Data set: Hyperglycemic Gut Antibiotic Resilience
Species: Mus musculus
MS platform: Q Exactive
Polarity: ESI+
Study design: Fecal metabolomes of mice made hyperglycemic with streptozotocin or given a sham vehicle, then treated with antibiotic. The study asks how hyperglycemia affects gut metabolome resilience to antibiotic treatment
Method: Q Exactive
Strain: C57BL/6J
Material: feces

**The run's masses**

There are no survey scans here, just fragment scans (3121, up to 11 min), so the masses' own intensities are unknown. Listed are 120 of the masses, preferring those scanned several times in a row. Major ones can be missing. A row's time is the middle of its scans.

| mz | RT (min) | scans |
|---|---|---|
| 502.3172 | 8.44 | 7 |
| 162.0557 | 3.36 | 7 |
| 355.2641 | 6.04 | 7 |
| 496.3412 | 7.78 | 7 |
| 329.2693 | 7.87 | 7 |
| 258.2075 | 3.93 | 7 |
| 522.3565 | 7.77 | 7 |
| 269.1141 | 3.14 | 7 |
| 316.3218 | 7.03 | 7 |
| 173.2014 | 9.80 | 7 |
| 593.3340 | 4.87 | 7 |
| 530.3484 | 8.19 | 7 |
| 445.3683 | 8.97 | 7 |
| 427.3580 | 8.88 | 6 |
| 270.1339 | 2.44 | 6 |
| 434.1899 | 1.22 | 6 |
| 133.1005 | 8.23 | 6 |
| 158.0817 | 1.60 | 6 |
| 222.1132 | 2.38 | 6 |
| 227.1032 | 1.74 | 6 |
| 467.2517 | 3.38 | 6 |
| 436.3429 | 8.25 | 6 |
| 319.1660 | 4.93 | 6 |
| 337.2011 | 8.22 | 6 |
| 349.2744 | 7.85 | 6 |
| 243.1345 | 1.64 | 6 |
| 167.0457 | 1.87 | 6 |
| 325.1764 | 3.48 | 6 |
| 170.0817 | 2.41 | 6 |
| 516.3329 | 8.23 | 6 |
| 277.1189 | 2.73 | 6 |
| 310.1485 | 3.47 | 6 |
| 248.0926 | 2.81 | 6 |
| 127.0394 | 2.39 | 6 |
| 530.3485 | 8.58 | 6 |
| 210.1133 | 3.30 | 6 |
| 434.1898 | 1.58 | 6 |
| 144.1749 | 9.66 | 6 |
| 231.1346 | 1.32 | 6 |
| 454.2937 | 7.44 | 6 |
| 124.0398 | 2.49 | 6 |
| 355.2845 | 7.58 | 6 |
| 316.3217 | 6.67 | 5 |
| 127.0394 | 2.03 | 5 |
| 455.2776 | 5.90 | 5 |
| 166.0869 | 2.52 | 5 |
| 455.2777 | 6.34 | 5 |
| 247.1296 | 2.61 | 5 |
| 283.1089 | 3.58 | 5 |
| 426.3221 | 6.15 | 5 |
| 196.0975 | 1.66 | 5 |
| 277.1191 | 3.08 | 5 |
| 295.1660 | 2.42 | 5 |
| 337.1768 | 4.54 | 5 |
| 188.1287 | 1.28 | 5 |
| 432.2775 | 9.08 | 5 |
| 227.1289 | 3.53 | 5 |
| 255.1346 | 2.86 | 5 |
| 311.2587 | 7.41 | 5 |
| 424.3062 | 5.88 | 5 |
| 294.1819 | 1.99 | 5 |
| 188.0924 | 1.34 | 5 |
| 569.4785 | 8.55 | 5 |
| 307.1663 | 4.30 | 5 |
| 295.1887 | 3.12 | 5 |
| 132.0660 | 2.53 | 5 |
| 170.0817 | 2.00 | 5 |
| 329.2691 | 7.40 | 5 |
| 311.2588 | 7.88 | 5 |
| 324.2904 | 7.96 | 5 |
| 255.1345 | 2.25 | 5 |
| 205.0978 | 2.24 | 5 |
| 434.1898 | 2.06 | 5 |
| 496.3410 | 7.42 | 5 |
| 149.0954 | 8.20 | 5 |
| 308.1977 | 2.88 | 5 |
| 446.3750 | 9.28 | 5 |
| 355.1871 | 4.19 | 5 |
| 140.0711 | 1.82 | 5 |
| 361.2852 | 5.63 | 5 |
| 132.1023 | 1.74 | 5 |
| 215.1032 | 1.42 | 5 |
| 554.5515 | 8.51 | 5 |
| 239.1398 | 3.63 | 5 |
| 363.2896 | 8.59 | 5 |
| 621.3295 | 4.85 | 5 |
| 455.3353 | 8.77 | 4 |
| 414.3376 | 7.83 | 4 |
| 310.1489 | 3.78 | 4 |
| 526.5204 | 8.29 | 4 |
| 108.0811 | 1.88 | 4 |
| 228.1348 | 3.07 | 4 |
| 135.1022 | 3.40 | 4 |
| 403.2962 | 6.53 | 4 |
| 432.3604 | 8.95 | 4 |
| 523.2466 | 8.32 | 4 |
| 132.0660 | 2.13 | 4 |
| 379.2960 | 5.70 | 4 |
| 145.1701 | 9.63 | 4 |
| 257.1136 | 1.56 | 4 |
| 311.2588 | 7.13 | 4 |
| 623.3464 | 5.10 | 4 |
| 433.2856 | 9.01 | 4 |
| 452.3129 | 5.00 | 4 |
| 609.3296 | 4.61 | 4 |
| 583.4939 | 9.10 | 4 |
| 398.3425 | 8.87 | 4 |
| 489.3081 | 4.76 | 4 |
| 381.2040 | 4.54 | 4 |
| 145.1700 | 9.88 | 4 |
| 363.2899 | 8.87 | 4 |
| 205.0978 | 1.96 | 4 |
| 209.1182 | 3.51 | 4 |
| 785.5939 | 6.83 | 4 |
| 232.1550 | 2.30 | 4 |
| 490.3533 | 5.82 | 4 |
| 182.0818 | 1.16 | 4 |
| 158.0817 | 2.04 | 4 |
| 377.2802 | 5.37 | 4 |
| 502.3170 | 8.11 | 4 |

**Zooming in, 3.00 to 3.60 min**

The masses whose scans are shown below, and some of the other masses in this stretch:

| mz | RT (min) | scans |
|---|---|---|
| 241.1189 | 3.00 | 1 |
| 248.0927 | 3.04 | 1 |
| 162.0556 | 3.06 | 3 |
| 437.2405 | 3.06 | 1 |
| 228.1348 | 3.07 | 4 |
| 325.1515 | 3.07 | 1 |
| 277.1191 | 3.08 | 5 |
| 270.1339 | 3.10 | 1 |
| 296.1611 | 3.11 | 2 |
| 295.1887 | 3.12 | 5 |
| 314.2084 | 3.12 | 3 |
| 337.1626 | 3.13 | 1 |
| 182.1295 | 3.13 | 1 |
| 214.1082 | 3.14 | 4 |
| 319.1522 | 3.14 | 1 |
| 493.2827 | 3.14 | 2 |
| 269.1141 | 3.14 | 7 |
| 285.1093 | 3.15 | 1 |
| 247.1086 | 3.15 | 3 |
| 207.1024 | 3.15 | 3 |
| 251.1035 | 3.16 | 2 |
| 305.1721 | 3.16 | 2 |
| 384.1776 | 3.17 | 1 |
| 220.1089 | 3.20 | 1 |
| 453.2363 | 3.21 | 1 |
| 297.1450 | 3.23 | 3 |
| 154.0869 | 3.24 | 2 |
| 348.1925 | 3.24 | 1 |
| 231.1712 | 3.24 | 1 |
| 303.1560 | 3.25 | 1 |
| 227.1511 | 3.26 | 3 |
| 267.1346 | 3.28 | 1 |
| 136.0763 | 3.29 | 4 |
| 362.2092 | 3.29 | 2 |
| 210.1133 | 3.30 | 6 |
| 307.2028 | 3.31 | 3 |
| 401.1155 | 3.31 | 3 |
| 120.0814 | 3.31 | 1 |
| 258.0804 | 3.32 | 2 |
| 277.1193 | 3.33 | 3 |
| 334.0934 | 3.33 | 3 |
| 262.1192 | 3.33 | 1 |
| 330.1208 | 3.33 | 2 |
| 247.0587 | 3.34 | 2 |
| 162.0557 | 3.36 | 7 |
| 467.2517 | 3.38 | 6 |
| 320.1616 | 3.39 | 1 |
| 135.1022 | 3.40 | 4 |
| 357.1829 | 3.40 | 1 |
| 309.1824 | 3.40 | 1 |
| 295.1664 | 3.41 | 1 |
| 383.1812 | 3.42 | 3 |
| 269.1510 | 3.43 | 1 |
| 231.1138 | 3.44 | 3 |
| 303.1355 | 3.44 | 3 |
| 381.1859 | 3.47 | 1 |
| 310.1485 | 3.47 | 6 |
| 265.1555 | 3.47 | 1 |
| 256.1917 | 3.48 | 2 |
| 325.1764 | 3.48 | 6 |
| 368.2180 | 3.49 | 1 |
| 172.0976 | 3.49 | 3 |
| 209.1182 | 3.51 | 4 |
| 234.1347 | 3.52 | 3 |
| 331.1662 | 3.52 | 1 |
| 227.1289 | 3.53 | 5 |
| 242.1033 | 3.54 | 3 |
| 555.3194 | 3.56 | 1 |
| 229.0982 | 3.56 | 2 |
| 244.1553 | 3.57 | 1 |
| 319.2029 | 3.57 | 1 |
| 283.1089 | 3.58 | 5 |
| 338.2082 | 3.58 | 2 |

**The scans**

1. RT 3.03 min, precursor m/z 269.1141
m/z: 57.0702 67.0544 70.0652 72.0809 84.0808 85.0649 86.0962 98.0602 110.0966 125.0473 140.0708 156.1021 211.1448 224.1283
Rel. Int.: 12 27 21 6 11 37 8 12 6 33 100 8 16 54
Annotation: C12H17N2O5+; most likely C12H16N2O5 as [M+H]+. No structure assigned. A better scan would help confirm this. Estimated probability 0.71.
Peaks: 156.1021: C8H14NO2+; 140.0708: C7H10NO2+; 125.0473: C6H7NO2+•; 110.0966: C7H12N+; 98.0602: C5H8NO+; 86.0962: C5H12N+; 85.0649: C5H9O+; 84.0808: C5H10N+; 72.0809: C4H10N+; 70.0652: C4H8N+; 67.0544: C5H7+; 57.0702: C4H9+

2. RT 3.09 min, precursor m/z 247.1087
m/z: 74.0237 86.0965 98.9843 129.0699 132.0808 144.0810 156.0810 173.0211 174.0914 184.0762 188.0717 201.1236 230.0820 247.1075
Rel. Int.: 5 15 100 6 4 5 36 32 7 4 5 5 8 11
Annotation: C13H15N2O3+; most likely C13H14N2O3 as [M+H]+. No structure assigned. Much of the strong signal is not assigned to this ion.

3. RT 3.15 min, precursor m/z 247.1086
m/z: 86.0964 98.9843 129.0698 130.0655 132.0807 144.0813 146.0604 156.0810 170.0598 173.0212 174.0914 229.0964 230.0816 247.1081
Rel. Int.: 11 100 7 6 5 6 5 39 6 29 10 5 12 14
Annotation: C13H15N2O3+; most likely C13H14N2O3 as [M+H]+. No structure assigned. Much of the strong signal is not assigned to this ion.

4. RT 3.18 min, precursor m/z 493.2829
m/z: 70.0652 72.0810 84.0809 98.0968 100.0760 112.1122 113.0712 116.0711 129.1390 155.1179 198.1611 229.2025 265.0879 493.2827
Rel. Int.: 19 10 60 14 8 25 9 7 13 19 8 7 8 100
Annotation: [M+H]+ of C28H36N4O4; a weak lead is O=C1CC2NCCCNCCCCN(CCCN1)C(=O)C1c3c(cccc32)OC1c1ccc(O)cc1 or something close to it. Estimated probability 0.51.
Peaks: 493.2827: C28H37N4O4+ precursor; 265.0879: C20H11N+•; 229.2025: C11H25N4O+; 198.1611: C10H20N3O+; 155.1179: C8H15N2O+; 129.1390: C7H17N2+; 116.0711: C5H10NO2+; 113.0712: C5H9N2O+; 112.1122: C7H14N+; 100.0760: C5H10NO+; 98.0968: C6H12N+; 84.0809: C5H10N+; 72.0810: C4H10N+; 70.0652: C4H8N+

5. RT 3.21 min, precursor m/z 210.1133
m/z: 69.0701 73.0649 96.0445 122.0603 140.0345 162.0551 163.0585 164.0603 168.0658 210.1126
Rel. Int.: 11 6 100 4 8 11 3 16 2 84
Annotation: Tentative composition C11H16NO3+. Estimated probability 0.76.
Possible structures for C11H15NO3 [M+H]+ (probability): 2-(3-hydroxypyridin-1-ium-1-yl)-4-methylpentanoate, CC(C)CC(C(=O)[O-])[n+]1cccc(O)c1, p=14%; something else, p=86%
Peaks: 210.1126: C11H16NO3+ precursor; 162.0551: C9H8NO2+; 140.0345: C6H6NO3+; 122.0603: C7H8NO+; 96.0445: C5H6NO+; 73.0649: C4H9O+; 69.0701: C5H9+

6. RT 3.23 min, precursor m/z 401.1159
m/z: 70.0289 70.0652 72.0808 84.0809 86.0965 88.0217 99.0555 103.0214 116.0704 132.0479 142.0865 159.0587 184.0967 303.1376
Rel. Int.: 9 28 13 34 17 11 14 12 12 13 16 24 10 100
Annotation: Tentatively S-acetylphosphopantotheine, CC(=O)SCCNC(=O)CCNC(=O)C(O)C(C)(C)COP(=O)(O)O (C13H25N2O8PS, [M+H]+). Estimated probability 0.57. Likely class: Carboxylic acids and derivatives.
Possible structures for C13H25N2O8PS [M+H]+ (probability): S-acetylphosphopantotheine, CC(=O)SCCNC(=O)CCNC(=O)C(O)C(C)(C)COP(=O)(O)O, p=57%; something else, p=43%
Peaks: 303.1376: C13H23N2O4S+; 184.0967: C9H14NO3+; 159.0587: C6H11N2OS+; 142.0865: C7H12NO2+; 132.0479: C5H10NOS+; 116.0704: C5H10NO2+; 103.0214: C4H7OS+; 99.0555: C4H7N2O+; 88.0217: C3H6NS+; 86.0965: C5H12N+; 84.0809: C5H10N+; 72.0808: C4H10N+; 70.0652: C4H8N+; 70.0289: C3H4NO+

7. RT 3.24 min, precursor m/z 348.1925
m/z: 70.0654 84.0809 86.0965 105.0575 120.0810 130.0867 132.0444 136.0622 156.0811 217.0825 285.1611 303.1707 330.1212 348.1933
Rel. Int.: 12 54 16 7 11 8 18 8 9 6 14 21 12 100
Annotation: Formula candidates: C18H26N3O4+, score 0.46. Neutral losses: CH3NO to 303.1707. By mass alone: 156.0811 C11H10N+, 136.0622 C5H6N5+, 130.0867 C6H12NO2+, 120.0810 C8H10N+, 86.0965 C5H12N+, 84.0809 C5H10N+, 70.0654 C4H8N+.

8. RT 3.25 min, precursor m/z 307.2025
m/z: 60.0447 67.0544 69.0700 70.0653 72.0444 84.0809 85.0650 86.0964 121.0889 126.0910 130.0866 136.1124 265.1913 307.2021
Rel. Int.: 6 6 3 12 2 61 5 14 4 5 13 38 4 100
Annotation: Tentative composition C17H27N2O3+. This spectrum alone may not be enough to confirm it. Estimated probability 0.67.
Peaks: 307.2021: C17H27N2O3+ precursor; 265.1913: C15H25N2O2+; 136.1124: C9H14N+; 130.0866: C6H12NO2+; 126.0910: C7H12NO+; 86.0964: C5H12N+; 85.0650: C5H9O+; 84.0809: C5H10N+; 70.0653: C4H8N+; 69.0700: C5H9+; 67.0544: C5H7+; 60.0447: C2H6NO+

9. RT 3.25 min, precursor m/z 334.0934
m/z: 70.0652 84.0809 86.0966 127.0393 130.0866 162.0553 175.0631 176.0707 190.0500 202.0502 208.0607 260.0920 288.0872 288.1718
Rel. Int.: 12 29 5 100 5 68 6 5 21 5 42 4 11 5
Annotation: Formula candidates: C16H16NO7+, score 0.87. The first would be C16H15NO7 as [M+H]+. Assuming C16H16NO7+: fragment formulas: 288.0872 C15H14NO5+, 260.0920 C14H14NO4+, 208.0607 C10H10NO4+, 202.0502 C11H8NO3+, 190.0500 C10H8NO3+, 176.0707 C10H10NO2+, 162.0553 C9H8NO2+, 127.0393 C6H7O3+, 84.0809 C5H10N+, 70.0652 C4H8N+. Neutral losses: CH2O2 to 288.0872.

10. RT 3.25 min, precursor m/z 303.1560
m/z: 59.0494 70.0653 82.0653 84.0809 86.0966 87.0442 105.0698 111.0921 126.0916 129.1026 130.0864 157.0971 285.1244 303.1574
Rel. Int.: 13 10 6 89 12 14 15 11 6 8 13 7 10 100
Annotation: Formula candidates: C13H23N2O6+, score 0.56. The first would be C13H22N2O6 as [M+H]+. Assuming C13H23N2O6+: fragments: 157.0971 C7H13N2O2+, 130.0864 C6H12NO2+, 129.1026 C6H13N2O+, 126.0916 C7H12NO+, 111.0921 C6H11N2+, 105.0698 C8H9+, 87.0442 C4H7O2+, 86.0966 C5H12N+, 84.0809 C5H10N+, 82.0653 C5H8N+, 70.0653 C4H8N+, 59.0494 C3H7O+.

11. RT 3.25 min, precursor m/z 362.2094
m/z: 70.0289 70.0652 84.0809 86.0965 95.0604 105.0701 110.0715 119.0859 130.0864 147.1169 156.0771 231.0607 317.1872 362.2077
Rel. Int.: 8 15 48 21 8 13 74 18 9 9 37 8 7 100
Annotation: By mass alone: 156.0771 C6H10N3O2+, 147.1169 C11H15+, 130.0864 C6H12NO2+, 119.0859 C9H11+, 110.0715 C5H8N3+, 105.0701 C8H9+, 95.0604 C5H7N2+, 86.0965 C5H12N+, 84.0809 C5H10N+, 70.0652 C4H8N+, 70.0289 C3H4NO+.

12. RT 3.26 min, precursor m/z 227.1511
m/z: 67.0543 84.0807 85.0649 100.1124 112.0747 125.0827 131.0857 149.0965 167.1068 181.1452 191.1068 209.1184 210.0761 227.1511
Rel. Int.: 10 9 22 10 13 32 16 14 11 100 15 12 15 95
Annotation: Tentative composition C10H19N4O2+. Estimated probability 0.63.
Peaks: 227.1511: C10H19N4O2+ precursor; 181.1452: C9H17N4+; 125.0827: C5H9N4+; 100.1124: C6H14N+; 85.0649: C5H9O+; 84.0807: C5H10N+; 67.0543: C5H7+

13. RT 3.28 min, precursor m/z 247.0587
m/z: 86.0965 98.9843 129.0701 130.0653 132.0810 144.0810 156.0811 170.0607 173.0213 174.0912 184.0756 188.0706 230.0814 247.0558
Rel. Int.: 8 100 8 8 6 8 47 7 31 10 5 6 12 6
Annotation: Tentatively glycero-3-phospho-(1'-glycerol), O=P(O)(OCC(O)CO)OCC(O)CO (C6H15O8P, [M+H]+). A better scan would help confirm this. Estimated probability 0.54.
Possible structures for C6H15O8P [M+H]+ (probability): glycero-3-phospho-(1'-glycerol), O=P(O)(OCC(O)CO)OCC(O)CO, p=54%; bis(1,3-dihydroxypropan-2-yl) hydrogen phosphate, O=P(O)(OC(CO)CO)OC(CO)CO, p=4%; O=P(O)(OCC(O)CO)OC(CO)CO, p=4%; something else, p=38%
Peaks: 247.0558: C6H16O8P+ precursor; 173.0213: C3H10O6P+; 98.9843: H4O4P+

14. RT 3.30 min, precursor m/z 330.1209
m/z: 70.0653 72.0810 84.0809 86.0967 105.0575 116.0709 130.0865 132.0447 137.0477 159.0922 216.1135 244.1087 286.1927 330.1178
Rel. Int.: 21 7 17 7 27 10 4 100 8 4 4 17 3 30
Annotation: C15H16N5O4+; most likely C15H15N5O4 as [M+H]+. No structure assigned. Estimated probability 0.75.
Peaks: 330.1178: C15H16N5O4+ precursor; 244.1087: C13H14N3O2+; 216.1135: C12H14N3O+; 159.0922: C10H11N2+; 132.0447: C8H6NO+; 116.0709: C5H10NO2+; 105.0575: C7H7N+•; 84.0809: C5H10N+; 72.0810: C4H10N+; 70.0653: C4H8N+

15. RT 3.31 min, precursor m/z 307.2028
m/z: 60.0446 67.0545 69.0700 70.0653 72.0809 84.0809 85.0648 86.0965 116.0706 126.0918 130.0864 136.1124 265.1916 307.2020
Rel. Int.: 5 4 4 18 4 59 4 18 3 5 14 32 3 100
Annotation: Tentative composition C17H27N2O3+. This spectrum alone may not be enough to confirm it. Estimated probability 0.68.
Peaks: 307.2020: C17H27N2O3+ precursor; 265.1916: C15H25N2O2+; 136.1124: C9H14N+; 130.0864: C6H12NO2+; 126.0918: C7H12NO+; 116.0706: C5H10NO2+; 86.0965: C5H12N+; 85.0648: C5H9O+; 84.0809: C5H10N+; 72.0809: C4H10N+; 70.0653: C4H8N+; 69.0700: C5H9+; 67.0545: C5H7+; 60.0446: C2H6NO+

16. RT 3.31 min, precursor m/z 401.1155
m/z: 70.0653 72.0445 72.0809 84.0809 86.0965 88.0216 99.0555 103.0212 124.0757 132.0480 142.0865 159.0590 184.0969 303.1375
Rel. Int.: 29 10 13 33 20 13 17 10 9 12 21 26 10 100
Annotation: Tentatively S-acetylphosphopantotheine, CC(=O)SCCNC(=O)CCNC(=O)C(O)C(C)(C)COP(=O)(O)O (C13H25N2O8PS, [M+H]+). Estimated probability 0.57. Likely class: Carboxylic acids and derivatives.
Possible structures for C13H25N2O8PS [M+H]+ (probability): S-acetylphosphopantotheine, CC(=O)SCCNC(=O)CCNC(=O)C(O)C(C)(C)COP(=O)(O)O, p=57%; something else, p=43%
Peaks: 303.1375: C13H23N2O4S+; 184.0969: C9H14NO3+; 159.0590: C6H11N2OS+; 142.0865: C7H12NO2+; 132.0480: C5H10NOS+; 124.0757: C7H10NO+; 103.0212: C4H7OS+; 99.0555: C4H7N2O+; 88.0216: C3H6NS+; 86.0965: C5H12N+; 84.0809: C5H10N+; 72.0809: C4H10N+; 72.0445: C3H6NO+; 70.0653: C4H8N+

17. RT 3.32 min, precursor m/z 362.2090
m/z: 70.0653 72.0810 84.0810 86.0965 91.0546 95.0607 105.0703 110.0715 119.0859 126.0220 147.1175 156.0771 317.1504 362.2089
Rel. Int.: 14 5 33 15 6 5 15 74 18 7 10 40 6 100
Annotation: Formula candidates: C19H28N3O4+, score 0.76. The first would be C19H27N3O4 as [M+H]+. Assuming C19H28N3O4+: peaks explained: 317.1504 C17H21N2O4+, 156.0771 C6H10N3O2+, 147.1175 C11H15+, 119.0859 C9H11+, 110.0715 C5H8N3+, 105.0703 C8H9+, 95.0607 C5H7N2+, 91.0546 C7H7+, 86.0965 C5H12N+, 84.0810 C5H10N+, 72.0810 C4H10N+, 70.0653 C4H8N+.

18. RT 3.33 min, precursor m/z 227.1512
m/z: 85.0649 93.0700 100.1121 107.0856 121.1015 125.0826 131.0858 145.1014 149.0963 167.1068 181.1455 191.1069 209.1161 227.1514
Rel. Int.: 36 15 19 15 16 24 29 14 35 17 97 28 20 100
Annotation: Tentative composition C10H19N4O2+. Estimated probability 0.63.
Peaks: 227.1514: C10H19N4O2+ precursor; 209.1161: C10H15N3O2+•; 181.1455: C9H17N4+; 125.0826: C5H9N4+; 107.0856: C8H11+; 100.1121: C6H14N+; 93.0700: C7H9+; 85.0649: C5H9O+

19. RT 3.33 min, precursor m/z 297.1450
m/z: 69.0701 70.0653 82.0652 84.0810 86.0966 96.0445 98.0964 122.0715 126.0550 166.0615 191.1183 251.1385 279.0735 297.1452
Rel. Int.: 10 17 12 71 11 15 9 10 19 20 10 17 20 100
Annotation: C14H21N2O5+; most likely C14H20N2O5 as [M+H]+. No structure assigned. Estimated probability 0.73.
Peaks: 297.1452: C14H21N2O5+ precursor; 251.1385: C13H19N2O3+; 191.1183: C11H15N2O+; 126.0550: C6H8NO2+; 98.0964: C6H12N+; 96.0445: C5H6NO+; 86.0966: C5H12N+; 84.0810: C5H10N+; 82.0652: C5H8N+; 70.0653: C4H8N+; 69.0701: C5H9+

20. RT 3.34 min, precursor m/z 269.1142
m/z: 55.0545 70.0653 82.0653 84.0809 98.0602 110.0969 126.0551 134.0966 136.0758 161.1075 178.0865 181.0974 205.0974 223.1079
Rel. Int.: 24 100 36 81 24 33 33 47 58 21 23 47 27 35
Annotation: Tentative composition C12H17N2O5+. Estimated probability 0.77.
Peaks: 223.1079: C11H15N2O3+; 205.0974: C11H13N2O2+; 181.0974: C9H13N2O2+; 178.0865: C10H12NO2+; 161.1075: C10H13N2+; 136.0758: C8H10NO+; 134.0966: C9H12N+; 126.0551: C6H8NO2+; 110.0969: C7H12N+; 98.0602: C5H8NO+; 84.0809: C5H10N+; 82.0653: C5H8N+; 70.0653: C4H8N+; 55.0545: C4H7+

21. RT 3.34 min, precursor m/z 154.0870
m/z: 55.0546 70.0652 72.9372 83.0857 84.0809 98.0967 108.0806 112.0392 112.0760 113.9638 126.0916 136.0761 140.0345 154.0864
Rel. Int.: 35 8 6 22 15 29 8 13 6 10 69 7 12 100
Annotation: The ion is C8H12NO2+. Estimated probability 1.00.
Peaks: 154.0864: C8H12NO2+ precursor; 136.0761: C8H10NO+; 126.0916: C7H12NO+; 112.0760: C6H10NO+; 112.0392: C5H6NO2+; 108.0806: C7H10N+; 98.0967: C6H12N+; 84.0809: C5H10N+; 83.0857: C6H11+; 70.0652: C4H8N+; 55.0546: C4H7+

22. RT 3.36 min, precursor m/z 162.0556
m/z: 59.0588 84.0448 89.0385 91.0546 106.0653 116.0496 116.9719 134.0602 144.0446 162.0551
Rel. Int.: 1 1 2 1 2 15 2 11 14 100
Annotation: The ion is C9H8NO2+. Estimated probability 1.00. Likely class: Quinolines and derivatives.
Peaks: 162.0551: C9H8NO2+ precursor; 144.0446: C9H6NO+; 134.0602: C8H8NO+; 116.0496: C8H6N+; 106.0653: C7H8N+; 91.0546: C7H7+; 89.0385: C7H5+

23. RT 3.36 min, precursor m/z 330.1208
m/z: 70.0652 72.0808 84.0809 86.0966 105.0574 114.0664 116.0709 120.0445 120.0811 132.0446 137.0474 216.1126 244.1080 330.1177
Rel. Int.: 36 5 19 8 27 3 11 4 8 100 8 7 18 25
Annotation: C15H16N5O4+; most likely C15H15N5O4 as [M+H]+. No structure assigned. Estimated probability 0.76.
Peaks: 330.1177: C15H16N5O4+ precursor; 244.1080: C13H14N3O2+; 216.1126: C12H14N3O+; 132.0446: C8H6NO+; 120.0811: C8H10N+; 120.0445: C7H6NO+; 116.0709: C5H10NO2+; 105.0574: C7H7N+•; 84.0809: C5H10N+; 72.0808: C4H10N+; 70.0652: C4H8N+

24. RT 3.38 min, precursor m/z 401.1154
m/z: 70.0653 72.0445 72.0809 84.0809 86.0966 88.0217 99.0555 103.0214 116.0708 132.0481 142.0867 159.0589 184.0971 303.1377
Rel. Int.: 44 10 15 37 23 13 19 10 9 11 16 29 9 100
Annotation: Tentatively S-acetylphosphopantotheine, CC(=O)SCCNC(=O)CCNC(=O)C(O)C(C)(C)COP(=O)(O)O (C13H25N2O8PS, [M+H]+). Estimated probability 0.57. Likely class: Carboxylic acids and derivatives.
Possible structures for C13H25N2O8PS [M+H]+ (probability): S-acetylphosphopantotheine, CC(=O)SCCNC(=O)CCNC(=O)C(O)C(C)(C)COP(=O)(O)O, p=57%; something else, p=43%
Peaks: 303.1377: C13H23N2O4S+; 184.0971: C9H14NO3+; 159.0589: C6H11N2OS+; 142.0867: C7H12NO2+; 132.0481: C5H10NOS+; 116.0708: C5H10NO2+; 103.0214: C4H7OS+; 99.0555: C4H7N2O+; 88.0217: C3H6NS+; 86.0966: C5H12N+; 84.0809: C5H10N+; 72.0809: C4H10N+; 72.0445: C3H6NO+; 70.0653: C4H8N+

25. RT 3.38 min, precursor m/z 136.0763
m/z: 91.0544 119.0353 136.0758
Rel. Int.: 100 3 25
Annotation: The ion is C8H10NO+. Estimated probability 1.00. Likely class: Benzene and substituted derivatives. May be an in-source fragment.
Peaks: 136.0758: C8H10NO+ precursor; 91.0544: C7H7+

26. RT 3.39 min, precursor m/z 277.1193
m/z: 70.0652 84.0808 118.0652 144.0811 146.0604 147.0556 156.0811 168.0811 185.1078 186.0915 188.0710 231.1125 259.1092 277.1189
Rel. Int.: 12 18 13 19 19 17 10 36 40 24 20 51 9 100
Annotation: C14H17N2O4+; most likely C14H16N2O4 as [M+H]+. No structure assigned. Estimated probability 0.90. Likely class: Carboxylic acids and derivatives.
Possible structures for C14H16N2O4 [M+H]+ (probability): N#CCCC(NC(Cc1ccccc1)C(=O)O)C(=O)O (in silico), p=9%; 2-(1-carboxyethylamino)-3-(1H-indol-3-yl)propanoic acid, CC(NC(Cc1c[nH]c2ccccc12)C(=O)O)C(=O)O, p=4%; something else, p=87%
Peaks: 277.1189: C14H17N2O4+ precursor; 259.1092: C14H15N2O3+; 231.1125: C13H15N2O2+; 188.0710: C11H10NO2+; 186.0915: C12H12NO+; 185.1078: C12H13N2+; 168.0811: C12H10N+; 156.0811: C11H10N+; 147.0556: C8H7N2O+; 146.0604: C9H8NO+; 144.0811: C10H10N+; 118.0652: C8H8N+; 84.0808: C5H10N+; 70.0652: C4H8N+

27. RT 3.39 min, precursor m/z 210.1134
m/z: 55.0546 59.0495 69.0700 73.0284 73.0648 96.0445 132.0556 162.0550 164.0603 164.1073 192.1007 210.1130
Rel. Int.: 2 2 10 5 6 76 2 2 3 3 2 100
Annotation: Tentative composition C11H16NO3+. Estimated probability 0.76.
Peaks: 210.1130: C11H16NO3+ precursor; 164.1073: C10H14NO+; 96.0445: C5H6NO+; 73.0648: C4H9O+; 73.0284: C3H5O2+; 69.0700: C5H9+

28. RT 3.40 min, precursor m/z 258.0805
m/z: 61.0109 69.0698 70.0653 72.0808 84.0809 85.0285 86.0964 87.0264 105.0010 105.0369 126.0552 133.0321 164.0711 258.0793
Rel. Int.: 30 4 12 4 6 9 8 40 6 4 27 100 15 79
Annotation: C11H16NO4S+; most likely C11H15NO4S as [M+H]+. No structure assigned. Estimated probability 0.85. Likely class: Carboxylic acids and derivatives. A better scan would help confirm this.
Possible structures for C11H15NO4S [M+H]+ (probability): CSCCC(C(=O)O)n1ccc(=O)c(O)c1C, p=15%; CSCCC(C(=O)O)n1c(C)cc(O)cc1=O, p=6%; CSCCC(Nc1cc(O)cc(O)c1)C(=O)O (in silico), p=3%; something else, p=76%
Peaks: 258.0793: C11H16NO4S+ precursor; 164.0711: C9H10NO2+; 133.0321: C5H9O2S+; 126.0552: C6H8NO2+; 105.0010: C3H5O2S+; 87.0264: C4H7S+; 86.0964: C5H12N+; 85.0285: C4H5O2+; 84.0809: C5H10N+; 70.0653: C4H8N+; 69.0698: C5H9+; 61.0109: C2H5S+

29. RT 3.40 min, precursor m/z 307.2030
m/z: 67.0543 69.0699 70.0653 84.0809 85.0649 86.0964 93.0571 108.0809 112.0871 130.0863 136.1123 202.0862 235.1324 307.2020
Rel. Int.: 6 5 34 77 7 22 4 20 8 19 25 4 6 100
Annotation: Tentative composition C17H27N2O3+. This spectrum alone may not be enough to confirm it. Estimated probability 0.72.
Peaks: 307.2020: C17H27N2O3+ precursor; 235.1324: C14H19O3+; 136.1123: C9H14N+; 130.0863: C6H12NO2+; 108.0809: C7H10N+; 86.0964: C5H12N+; 85.0649: C5H9O+; 84.0809: C5H10N+; 70.0653: C4H8N+; 69.0699: C5H9+; 67.0543: C5H7+

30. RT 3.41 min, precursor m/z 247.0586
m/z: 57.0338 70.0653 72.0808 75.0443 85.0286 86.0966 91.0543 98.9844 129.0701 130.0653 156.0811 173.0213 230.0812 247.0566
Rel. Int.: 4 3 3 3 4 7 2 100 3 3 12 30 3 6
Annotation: The ion is C11H12NaO5+. Another ion of the same compound would help confirm this. Estimated probability 0.94.
Peaks: 247.0566: C11H12NaO5+ precursor; 173.0213: C8H6NaO3+; 57.0338: C3H5O+

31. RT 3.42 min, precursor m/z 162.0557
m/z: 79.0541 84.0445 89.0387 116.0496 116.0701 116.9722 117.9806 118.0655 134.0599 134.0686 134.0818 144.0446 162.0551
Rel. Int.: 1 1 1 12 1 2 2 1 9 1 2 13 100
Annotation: C9H8NO2+; most likely C9H7NO2 as [M+H]+. No structure assigned. Estimated probability 0.95. Likely class: Quinolines and derivatives.
Possible structures for C9H7NO2 [M+H]+ (probability): Quinoline-4,8-diol, Oc1ccnc2c(O)cccc12, p=6%; quinoline-2,6-diol, Oc1ccc2nc(O)ccc2c1, p=5%; 1,5-isoquinolinediol, O=c1[nH]ccc2c(O)cccc12, p=4%; 4,6-Dihydroxyquinoline, O=c1cc[nH]c2ccc(O)cc12, p=4%; something else, p=81%
Peaks: 162.0551: C9H8NO2+ precursor; 144.0446: C9H6NO+; 134.0599: C8H8NO+; 118.0655: C8H8N+; 116.0496: C8H6N+; 89.0387: C7H5+; 79.0541: C6H7+

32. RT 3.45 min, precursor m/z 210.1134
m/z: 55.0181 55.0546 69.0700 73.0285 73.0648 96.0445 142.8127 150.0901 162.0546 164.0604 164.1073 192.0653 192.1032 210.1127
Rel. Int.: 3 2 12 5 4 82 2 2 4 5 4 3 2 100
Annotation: Tentative composition C11H16NO3+. Estimated probability 0.76.
Possible structures for C11H15NO3 [M+H]+ (probability): 2-(3-hydroxypyridin-1-ium-1-yl)-4-methylpentanoate, CC(C)CC(C(=O)[O-])[n+]1cccc(O)c1, p=14%; something else, p=86%
Peaks: 210.1127: C11H16NO3+ precursor; 164.1073: C10H14NO+; 162.0546: C9H8NO2+; 96.0445: C5H6NO+; 73.0648: C4H9O+; 73.0285: C3H5O2+; 69.0700: C5H9+

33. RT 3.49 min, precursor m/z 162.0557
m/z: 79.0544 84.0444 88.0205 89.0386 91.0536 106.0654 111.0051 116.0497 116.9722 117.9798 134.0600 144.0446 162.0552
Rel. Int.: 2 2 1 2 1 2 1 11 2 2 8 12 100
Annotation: C9H8NO2+; most likely C9H7NO2 as [M+H]+. No structure assigned. Estimated probability 0.95. Likely class: Quinolines and derivatives.
Possible structures for C9H7NO2 [M+H]+ (probability): Quinoline-4,8-diol, Oc1ccnc2c(O)cccc12, p=6%; quinoline-2,6-diol, Oc1ccc2nc(O)ccc2c1, p=5%; 1,5-isoquinolinediol, O=c1[nH]ccc2c(O)cccc12, p=4%; 4,6-Dihydroxyquinoline, O=c1cc[nH]c2ccc(O)cc12, p=4%; something else, p=81%
Peaks: 162.0552: C9H8NO2+ precursor; 144.0446: C9H6NO+; 134.0600: C8H8NO+; 116.0497: C8H6N+; 106.0654: C7H8N+; 91.0536: C7H7+; 89.0386: C7H5+; 79.0544: C6H7+

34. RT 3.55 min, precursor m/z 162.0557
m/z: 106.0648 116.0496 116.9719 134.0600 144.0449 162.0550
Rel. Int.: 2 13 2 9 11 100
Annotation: The ion is C9H8NO2+. Estimated probability 1.00. Likely class: Quinolines and derivatives.
Peaks: 162.0550: C9H8NO2+ precursor; 144.0449: C9H6NO+; 134.0600: C8H8NO+; 116.0496: C8H6N+; 106.0648: C7H8N+

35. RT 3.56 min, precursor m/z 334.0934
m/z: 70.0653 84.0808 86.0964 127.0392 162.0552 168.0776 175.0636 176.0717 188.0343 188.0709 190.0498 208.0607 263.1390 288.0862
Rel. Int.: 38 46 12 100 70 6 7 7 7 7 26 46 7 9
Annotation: Formula only (level 4): C16H15NO7, [M+H]+.
Peaks: 288.0862: C15H14NO5+; 208.0607: C10H10NO4+; 190.0498: C10H8NO3+; 188.0709: C11H10NO2+; 188.0343: C10H6NO3+; 176.0717: C10H10NO2+; 162.0552: C9H8NO2+; 127.0392: C6H7O3+; 84.0808: C5H10N+; 70.0653: C4H8N+

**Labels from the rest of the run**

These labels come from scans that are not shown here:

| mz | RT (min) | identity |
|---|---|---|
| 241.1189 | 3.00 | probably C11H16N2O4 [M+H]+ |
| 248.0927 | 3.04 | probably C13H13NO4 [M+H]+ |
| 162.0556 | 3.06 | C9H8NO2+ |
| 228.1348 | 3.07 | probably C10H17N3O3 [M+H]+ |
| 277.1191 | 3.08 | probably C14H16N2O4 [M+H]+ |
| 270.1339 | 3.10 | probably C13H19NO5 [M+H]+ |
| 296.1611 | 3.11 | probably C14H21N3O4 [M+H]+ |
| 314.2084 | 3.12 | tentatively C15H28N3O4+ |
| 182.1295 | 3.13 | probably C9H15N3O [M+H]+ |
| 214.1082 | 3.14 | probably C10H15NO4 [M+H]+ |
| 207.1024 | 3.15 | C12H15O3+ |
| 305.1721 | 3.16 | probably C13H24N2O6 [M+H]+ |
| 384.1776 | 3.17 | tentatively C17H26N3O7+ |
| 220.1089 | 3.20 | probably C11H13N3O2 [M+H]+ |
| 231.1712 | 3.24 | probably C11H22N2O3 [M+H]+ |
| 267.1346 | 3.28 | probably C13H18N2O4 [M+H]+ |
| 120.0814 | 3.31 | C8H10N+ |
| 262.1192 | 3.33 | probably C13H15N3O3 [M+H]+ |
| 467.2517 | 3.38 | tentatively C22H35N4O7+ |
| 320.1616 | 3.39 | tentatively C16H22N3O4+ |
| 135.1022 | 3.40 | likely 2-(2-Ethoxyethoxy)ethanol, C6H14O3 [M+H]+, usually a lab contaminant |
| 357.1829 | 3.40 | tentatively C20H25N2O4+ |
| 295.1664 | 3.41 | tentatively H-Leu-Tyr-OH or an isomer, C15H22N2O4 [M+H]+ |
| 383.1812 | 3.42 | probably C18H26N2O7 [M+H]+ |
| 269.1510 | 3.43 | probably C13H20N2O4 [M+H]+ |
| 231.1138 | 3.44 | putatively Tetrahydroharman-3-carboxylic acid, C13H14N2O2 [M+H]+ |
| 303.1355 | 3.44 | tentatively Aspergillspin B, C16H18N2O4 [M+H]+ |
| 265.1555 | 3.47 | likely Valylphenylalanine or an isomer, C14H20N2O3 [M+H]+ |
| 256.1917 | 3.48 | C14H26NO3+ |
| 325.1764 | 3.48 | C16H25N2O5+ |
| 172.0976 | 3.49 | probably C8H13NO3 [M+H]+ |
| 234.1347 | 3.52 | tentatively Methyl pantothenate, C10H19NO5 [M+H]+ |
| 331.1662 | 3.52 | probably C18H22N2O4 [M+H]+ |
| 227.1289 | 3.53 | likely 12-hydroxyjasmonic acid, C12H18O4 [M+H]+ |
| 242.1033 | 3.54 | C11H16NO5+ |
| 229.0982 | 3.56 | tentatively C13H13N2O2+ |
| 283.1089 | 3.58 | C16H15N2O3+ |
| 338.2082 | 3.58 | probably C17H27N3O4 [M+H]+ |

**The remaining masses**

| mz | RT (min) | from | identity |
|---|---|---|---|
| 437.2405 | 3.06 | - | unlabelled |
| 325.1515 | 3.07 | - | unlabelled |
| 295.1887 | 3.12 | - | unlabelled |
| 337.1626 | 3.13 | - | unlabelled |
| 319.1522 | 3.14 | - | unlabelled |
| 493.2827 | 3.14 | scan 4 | tentatively O=C1CC2NCCCNCCCCN(CCCN1)C(=O)C1c3c(cccc32)OC1c1ccc(O)cc1 or an isomer, C28H36N4O4 [M+H]+ |
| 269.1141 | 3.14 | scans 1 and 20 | probably C12H16N2O5 [M+H]+ |
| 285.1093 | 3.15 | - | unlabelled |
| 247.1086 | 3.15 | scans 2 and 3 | probably C13H14N2O3 [M+H]+ (the spectrum may be mixed) |
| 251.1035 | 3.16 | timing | probably [M+H-H2O]+ of the molecule that gives 269.1141 (C12H16N2O5) |
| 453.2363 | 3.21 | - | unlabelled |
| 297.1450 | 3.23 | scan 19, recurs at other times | probably C14H20N2O5 [M+H]+ (perhaps background, or a peak's tail) |
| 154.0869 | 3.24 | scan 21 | C8H12NO2+ |
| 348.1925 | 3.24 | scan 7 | unlabelled |
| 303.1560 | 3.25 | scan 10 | unlabelled |
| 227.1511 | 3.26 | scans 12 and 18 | tentatively C10H19N4O2+ |
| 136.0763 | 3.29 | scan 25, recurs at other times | C8H10NO+ (perhaps background, or a peak's tail) |
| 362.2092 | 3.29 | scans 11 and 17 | unlabelled |
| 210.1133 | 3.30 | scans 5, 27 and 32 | tentatively C11H16NO3+ |
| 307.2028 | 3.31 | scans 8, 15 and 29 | tentatively C17H27N2O3+ |
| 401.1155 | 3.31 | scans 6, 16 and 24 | tentatively S-acetylphosphopantotheine, C13H25N2O8PS [M+H]+ |
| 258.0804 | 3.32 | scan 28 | probably C11H15NO4S [M+H]+ |
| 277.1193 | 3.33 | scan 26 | probably C14H16N2O4 [M+H]+ |
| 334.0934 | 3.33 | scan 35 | probably C16H15NO7 [M+H]+ |
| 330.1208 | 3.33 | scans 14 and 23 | probably C15H15N5O4 [M+H]+ |
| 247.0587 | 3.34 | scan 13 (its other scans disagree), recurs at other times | tentatively glycero-3-phospho-(1'-glycerol), C6H15O8P [M+H]+ (perhaps background, or a peak's tail) |
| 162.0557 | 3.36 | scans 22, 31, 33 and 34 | probably C9H7NO2 [M+H]+ |
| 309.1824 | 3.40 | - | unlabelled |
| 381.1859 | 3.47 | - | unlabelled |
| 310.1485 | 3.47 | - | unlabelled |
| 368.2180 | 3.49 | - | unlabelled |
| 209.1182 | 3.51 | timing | probably [M+H-H2O]+ of the molecule that gives 227.1289 (likely 12-hydroxyjasmonic acid) |
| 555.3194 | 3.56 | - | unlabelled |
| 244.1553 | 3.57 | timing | probably [M+NH4]+ of the molecule that gives 227.1289 (likely 12-hydroxyjasmonic acid) |
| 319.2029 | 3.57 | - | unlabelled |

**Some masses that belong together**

- At 3.14 min, 2 masses probably come from one molecule, C12H16N2O5: 269.1141 [M+H]+ and 251.1035 [M+H-H2O]+.
- At 3.53 min, 3 masses probably come from one molecule, likely 12-hydroxyjasmonic acid (C12H18O4): 227.1289 [M+H]+, 244.1553 [M+NH4]+ and 209.1182 [M+H-H2O]+.